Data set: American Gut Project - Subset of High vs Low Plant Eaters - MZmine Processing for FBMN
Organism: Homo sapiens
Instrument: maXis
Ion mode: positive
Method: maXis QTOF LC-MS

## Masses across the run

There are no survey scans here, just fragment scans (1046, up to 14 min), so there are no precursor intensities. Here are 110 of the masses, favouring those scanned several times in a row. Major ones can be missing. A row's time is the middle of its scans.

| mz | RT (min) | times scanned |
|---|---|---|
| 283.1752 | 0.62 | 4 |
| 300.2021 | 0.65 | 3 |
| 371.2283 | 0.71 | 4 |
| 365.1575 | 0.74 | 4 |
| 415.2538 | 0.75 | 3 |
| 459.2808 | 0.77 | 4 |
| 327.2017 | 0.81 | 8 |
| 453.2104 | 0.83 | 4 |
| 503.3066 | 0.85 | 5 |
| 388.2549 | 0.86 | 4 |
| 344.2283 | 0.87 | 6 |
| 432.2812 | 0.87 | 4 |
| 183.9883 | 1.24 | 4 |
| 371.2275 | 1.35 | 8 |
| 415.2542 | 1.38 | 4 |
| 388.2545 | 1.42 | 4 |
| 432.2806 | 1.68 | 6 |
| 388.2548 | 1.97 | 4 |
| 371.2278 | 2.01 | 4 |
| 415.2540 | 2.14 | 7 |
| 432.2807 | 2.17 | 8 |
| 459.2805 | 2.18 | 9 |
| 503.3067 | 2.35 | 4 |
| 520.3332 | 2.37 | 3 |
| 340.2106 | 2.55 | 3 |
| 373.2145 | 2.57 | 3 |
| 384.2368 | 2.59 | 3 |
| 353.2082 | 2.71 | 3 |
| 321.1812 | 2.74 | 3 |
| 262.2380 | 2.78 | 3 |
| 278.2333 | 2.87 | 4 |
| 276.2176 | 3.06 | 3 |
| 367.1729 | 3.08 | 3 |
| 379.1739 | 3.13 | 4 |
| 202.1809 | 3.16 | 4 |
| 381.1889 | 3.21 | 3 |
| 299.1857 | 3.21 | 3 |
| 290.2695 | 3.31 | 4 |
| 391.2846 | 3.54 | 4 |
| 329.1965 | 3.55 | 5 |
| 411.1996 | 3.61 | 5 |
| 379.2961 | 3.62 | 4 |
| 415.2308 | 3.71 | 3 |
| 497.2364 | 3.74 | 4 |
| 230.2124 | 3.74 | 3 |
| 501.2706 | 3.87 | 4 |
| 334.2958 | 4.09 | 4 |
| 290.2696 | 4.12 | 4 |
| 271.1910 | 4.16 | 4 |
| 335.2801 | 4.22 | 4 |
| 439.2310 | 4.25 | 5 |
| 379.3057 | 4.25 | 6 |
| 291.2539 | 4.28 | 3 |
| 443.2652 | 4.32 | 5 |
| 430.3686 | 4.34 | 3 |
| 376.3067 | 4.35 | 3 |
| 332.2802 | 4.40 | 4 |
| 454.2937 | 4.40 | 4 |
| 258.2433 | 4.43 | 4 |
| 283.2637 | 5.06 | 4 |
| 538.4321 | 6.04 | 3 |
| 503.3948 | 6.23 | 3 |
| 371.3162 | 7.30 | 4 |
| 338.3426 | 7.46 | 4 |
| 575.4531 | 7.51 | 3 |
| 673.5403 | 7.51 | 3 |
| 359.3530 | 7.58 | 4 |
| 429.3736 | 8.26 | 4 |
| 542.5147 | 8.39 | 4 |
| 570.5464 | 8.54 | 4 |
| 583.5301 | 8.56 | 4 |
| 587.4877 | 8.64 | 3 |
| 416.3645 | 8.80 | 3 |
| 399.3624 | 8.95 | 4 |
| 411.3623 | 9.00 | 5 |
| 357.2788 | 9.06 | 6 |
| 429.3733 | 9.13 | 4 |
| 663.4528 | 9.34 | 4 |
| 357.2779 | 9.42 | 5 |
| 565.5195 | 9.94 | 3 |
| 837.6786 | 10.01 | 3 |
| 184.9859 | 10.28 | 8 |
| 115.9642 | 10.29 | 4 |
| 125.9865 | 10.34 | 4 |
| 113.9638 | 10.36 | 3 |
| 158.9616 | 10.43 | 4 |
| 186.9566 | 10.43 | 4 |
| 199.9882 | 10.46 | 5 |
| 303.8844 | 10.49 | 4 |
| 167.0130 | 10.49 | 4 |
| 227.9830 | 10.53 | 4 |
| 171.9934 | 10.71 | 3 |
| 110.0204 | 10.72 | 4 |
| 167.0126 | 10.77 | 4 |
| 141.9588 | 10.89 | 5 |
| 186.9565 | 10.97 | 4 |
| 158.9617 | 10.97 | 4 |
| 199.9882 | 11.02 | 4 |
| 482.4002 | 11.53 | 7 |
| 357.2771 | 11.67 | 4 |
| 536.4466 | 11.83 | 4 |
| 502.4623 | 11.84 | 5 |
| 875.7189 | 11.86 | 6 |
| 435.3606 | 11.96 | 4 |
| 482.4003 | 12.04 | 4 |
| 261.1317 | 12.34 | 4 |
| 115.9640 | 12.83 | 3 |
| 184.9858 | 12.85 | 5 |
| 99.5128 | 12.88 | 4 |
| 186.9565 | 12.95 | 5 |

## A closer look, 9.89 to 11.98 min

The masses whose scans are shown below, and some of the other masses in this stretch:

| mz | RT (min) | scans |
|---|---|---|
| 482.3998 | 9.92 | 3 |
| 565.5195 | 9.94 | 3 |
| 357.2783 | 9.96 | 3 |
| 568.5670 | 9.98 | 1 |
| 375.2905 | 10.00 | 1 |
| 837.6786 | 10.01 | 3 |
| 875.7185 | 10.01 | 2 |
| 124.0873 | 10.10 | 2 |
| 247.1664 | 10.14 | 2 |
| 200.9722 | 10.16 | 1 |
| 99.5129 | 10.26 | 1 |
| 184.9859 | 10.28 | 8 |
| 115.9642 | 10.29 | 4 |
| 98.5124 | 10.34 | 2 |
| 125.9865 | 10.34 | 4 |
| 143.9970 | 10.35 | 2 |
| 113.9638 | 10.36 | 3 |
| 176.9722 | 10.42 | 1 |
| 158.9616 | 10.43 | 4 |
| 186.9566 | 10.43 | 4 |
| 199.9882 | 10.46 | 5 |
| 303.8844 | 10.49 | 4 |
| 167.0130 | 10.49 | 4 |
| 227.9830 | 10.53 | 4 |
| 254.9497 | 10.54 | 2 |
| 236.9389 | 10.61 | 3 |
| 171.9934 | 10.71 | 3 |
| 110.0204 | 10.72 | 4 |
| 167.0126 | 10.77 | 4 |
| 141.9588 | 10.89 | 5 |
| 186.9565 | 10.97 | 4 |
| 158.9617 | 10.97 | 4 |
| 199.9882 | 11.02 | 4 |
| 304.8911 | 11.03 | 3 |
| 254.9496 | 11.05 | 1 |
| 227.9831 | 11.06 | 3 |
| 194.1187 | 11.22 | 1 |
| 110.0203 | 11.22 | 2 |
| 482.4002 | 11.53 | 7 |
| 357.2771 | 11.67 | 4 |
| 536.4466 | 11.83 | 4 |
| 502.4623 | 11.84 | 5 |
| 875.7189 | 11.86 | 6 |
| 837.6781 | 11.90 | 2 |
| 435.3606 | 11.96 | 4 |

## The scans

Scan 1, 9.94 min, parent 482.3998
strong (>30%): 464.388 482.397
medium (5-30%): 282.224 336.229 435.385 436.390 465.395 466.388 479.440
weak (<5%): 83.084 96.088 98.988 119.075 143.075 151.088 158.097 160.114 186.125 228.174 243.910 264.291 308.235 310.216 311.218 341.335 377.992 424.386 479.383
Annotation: Losses from the precursor: H2O to 464.388. Ranked ion formulas (unconfirmed): C32H52NO2+ 0.96. The first would be C32H51NO2 as [M+H]+. Assuming C32H52NO2+: assigned product ions: 464.388 C32H50NO+, 158.097 C11H12N+.

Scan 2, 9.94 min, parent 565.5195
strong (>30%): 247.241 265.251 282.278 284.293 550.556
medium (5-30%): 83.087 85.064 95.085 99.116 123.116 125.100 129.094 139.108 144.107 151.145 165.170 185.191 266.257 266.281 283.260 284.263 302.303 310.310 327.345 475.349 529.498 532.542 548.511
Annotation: Composition C36H69O4+; not identified further. Much of the strong signal is not assigned to this ion.

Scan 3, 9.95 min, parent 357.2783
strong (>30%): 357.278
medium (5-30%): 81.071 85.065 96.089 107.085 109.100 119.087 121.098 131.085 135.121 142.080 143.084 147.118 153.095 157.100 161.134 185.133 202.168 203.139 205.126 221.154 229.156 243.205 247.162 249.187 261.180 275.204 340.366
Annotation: Composition C24H37O2+; not identified further. A better scan would help confirm this.

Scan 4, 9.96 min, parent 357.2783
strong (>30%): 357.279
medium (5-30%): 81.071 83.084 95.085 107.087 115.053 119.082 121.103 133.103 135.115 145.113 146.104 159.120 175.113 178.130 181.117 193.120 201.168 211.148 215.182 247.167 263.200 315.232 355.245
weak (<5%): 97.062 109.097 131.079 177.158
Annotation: Best ion formula, uncertain: C24H37O2+.

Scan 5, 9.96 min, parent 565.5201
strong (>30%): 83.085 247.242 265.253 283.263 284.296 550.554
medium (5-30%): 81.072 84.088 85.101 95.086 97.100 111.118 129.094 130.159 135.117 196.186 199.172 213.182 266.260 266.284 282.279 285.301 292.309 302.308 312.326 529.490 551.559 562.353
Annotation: Composition C36H69O4+; not identified further. A better scan would help confirm this.

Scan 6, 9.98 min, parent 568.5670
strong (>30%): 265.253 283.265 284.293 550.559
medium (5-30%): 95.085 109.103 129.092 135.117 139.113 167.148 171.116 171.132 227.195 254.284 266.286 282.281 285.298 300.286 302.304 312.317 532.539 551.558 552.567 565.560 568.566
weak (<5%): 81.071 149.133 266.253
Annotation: Composition C36H74NO3+; not identified further.

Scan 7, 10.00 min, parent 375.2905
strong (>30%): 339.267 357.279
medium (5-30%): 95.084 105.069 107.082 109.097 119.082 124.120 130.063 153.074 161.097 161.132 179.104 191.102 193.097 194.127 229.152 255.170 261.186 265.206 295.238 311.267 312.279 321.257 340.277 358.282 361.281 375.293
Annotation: Best ion formula, uncertain: C24H39O3+.

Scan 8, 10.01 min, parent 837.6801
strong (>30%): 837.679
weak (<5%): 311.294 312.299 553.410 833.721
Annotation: Best ion formula, uncertain: C48H94NaO9+.

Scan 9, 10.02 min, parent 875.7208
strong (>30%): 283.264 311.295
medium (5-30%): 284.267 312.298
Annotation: Tentatively CCCCCCCCCCCCCCCCCC(=O)OCCOCCOCCOCCOCCOCCOCCOCCOC(=O)CCCCCCCCCCCCCCC or a related isomer (C50H98O11, [M+H]+).
Ranked candidates for C50H98O11 [M+H]+:
  CCCCCCCCCCCCCCCCCC(=O)OCCOCCOCCOCCOCCOCCOCCOCCOC(=O)CCCCCCCCCCCCCCC: 0.40
  something else: 0.60
Peak assignments:
  m/z 311.295 C20H39O2+
  m/z 283.264 C18H35O2+

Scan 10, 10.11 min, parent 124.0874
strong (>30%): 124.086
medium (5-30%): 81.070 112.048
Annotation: Best ion formula, uncertain: C6H10N3+. Possibly formed in the source.

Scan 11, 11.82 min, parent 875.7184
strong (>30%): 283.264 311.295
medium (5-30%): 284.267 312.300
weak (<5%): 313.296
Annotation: Best ion formula, uncertain: C50H99O11+.
Peak assignments:
  m/z 311.295 C20H39O2+
  m/z 283.264 C18H35O2+

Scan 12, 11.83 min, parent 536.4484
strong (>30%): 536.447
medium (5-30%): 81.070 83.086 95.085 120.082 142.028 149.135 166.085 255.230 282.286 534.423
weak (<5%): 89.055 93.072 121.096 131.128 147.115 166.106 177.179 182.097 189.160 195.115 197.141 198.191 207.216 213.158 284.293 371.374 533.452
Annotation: Best ion formula, uncertain: C36H58NO2+. A better scan would help confirm this.

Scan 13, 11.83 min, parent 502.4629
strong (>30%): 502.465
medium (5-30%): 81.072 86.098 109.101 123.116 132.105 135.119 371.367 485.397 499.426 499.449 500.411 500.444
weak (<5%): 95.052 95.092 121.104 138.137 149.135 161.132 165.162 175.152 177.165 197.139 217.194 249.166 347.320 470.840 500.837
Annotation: Best ion formula, uncertain: C33H60NO2+.

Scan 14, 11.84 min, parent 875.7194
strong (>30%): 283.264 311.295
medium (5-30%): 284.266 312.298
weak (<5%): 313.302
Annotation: Best ion formula, uncertain: C50H99O11+.
Peak assignments:
  m/z 311.295 C20H39O2+
  m/z 283.264 C18H35O2+

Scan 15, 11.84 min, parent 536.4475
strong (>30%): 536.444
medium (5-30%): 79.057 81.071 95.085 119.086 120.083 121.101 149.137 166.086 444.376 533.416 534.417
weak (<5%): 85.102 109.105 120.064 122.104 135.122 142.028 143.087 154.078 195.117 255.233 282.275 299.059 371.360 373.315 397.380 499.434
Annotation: Best ion formula, uncertain: C36H58NO2+.

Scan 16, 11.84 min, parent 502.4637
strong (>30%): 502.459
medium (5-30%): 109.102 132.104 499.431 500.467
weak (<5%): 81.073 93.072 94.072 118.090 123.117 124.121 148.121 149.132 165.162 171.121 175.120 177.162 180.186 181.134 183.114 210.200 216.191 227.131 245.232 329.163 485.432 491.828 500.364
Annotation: By mass alone: 123.117 C9H15+.

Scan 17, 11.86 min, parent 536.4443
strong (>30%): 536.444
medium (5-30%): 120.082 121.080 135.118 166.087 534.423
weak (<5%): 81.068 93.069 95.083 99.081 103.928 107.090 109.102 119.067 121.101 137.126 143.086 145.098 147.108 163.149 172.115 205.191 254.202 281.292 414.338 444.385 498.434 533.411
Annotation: Best ion formula, uncertain: C36H58NO2+. A better scan would help confirm this.
Peak assignments:
  m/z 536.444 C36H58NO2+ (precursor)
  m/z 444.385 C29H50NO2+ (C7H8 lost)
  m/z 414.338 C27H44NO2+ (C9H14 lost)
  m/z 254.202 C19H26+•
  m/z 166.087 C9H12NO2+
  m/z 163.149 C12H19+
  m/z 143.086 C11H11+
  m/z 121.101 C9H13+
  m/z 120.082 C8H10N+
  m/z 109.102 C8H13+
  m/z 99.081 C6H11O+
  m/z 93.069 C7H9+

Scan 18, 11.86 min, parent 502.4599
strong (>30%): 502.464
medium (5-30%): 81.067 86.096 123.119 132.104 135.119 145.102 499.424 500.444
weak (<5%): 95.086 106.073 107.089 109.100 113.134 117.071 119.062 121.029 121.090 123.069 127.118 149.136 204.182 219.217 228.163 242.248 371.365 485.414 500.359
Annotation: Composition C33H60NO2+; not identified further. A better scan would help confirm this.

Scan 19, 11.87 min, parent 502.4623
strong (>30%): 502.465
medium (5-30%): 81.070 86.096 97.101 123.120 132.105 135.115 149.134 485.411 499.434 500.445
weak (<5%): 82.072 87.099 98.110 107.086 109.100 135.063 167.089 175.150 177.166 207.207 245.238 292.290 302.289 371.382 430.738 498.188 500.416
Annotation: By mass alone: 97.101 C7H13+, 81.070 C6H9+.

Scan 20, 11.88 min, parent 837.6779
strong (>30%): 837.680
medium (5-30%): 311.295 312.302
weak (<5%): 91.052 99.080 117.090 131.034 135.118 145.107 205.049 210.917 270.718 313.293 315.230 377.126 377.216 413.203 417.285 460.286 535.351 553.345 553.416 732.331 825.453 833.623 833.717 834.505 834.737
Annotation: By mass alone: 131.034 C5H7O4+, 99.080 C6H11O+.

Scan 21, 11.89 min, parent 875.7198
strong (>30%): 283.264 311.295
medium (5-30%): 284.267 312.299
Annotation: Best ion formula, uncertain: C50H99O11+.
Peak assignments:
  m/z 311.295 C20H39O2+
  m/z 283.264 C18H35O2+

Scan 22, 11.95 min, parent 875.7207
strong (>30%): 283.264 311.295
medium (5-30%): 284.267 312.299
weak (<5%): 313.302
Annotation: Best ion formula, uncertain: C50H99O11+.
Peak assignments:
  m/z 311.295 C20H39O2+
  m/z 283.264 C18H35O2+

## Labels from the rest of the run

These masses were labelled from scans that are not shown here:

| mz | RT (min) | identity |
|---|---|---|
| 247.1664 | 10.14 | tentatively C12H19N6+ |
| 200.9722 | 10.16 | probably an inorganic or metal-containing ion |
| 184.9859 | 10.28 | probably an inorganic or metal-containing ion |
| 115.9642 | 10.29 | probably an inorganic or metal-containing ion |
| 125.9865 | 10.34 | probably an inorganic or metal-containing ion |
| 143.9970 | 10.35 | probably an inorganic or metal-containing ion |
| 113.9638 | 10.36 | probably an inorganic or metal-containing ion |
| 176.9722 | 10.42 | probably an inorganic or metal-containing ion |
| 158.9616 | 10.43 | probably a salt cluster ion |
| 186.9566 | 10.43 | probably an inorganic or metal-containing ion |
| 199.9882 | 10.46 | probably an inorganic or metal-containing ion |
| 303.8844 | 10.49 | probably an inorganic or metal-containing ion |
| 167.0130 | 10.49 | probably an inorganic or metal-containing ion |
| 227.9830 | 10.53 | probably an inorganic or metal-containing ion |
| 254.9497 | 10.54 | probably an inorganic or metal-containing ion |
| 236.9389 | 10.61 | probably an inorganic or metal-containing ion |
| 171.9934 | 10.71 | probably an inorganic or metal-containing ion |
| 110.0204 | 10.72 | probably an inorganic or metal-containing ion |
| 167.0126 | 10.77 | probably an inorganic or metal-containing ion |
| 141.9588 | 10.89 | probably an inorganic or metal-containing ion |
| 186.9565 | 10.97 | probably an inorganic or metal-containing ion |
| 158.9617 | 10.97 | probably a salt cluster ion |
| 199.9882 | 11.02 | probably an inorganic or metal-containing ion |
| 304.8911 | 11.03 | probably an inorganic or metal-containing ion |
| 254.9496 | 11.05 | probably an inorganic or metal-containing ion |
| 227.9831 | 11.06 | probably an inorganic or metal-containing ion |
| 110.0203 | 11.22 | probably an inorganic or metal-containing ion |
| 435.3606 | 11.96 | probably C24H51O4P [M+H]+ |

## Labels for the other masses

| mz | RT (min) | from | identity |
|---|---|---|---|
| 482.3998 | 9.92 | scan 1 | no label |
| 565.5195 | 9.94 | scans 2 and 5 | probably C36H69O4+ (the spectrum may be mixed) |
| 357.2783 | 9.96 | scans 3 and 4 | probably C24H37O2+ |
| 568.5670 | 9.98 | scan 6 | probably C36H74NO3+ |
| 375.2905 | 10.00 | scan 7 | tentatively C24H39O3+ |
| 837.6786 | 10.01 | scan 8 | tentatively C48H94NaO9+ |
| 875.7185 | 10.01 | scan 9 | tentatively CCCCCCCCCCCCCCCCCC(=O)OCCOCCOCCOCCOCCOCCOCCOCCOC(=O)CCCCCCCCCCCCCCC or an isomer, C50H98O11 [M+H]+, usually a lab contaminant |
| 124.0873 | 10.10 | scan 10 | tentatively C6H10N3+ |
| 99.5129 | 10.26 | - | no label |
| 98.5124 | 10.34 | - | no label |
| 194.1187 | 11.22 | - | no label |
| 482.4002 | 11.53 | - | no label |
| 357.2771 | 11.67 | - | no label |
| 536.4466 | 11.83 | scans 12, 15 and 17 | tentatively C36H58NO2+ |
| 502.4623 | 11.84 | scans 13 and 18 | tentatively C33H60NO2+ |
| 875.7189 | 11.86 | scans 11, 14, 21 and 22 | tentatively C50H99O11+ |
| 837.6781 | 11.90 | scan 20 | no label |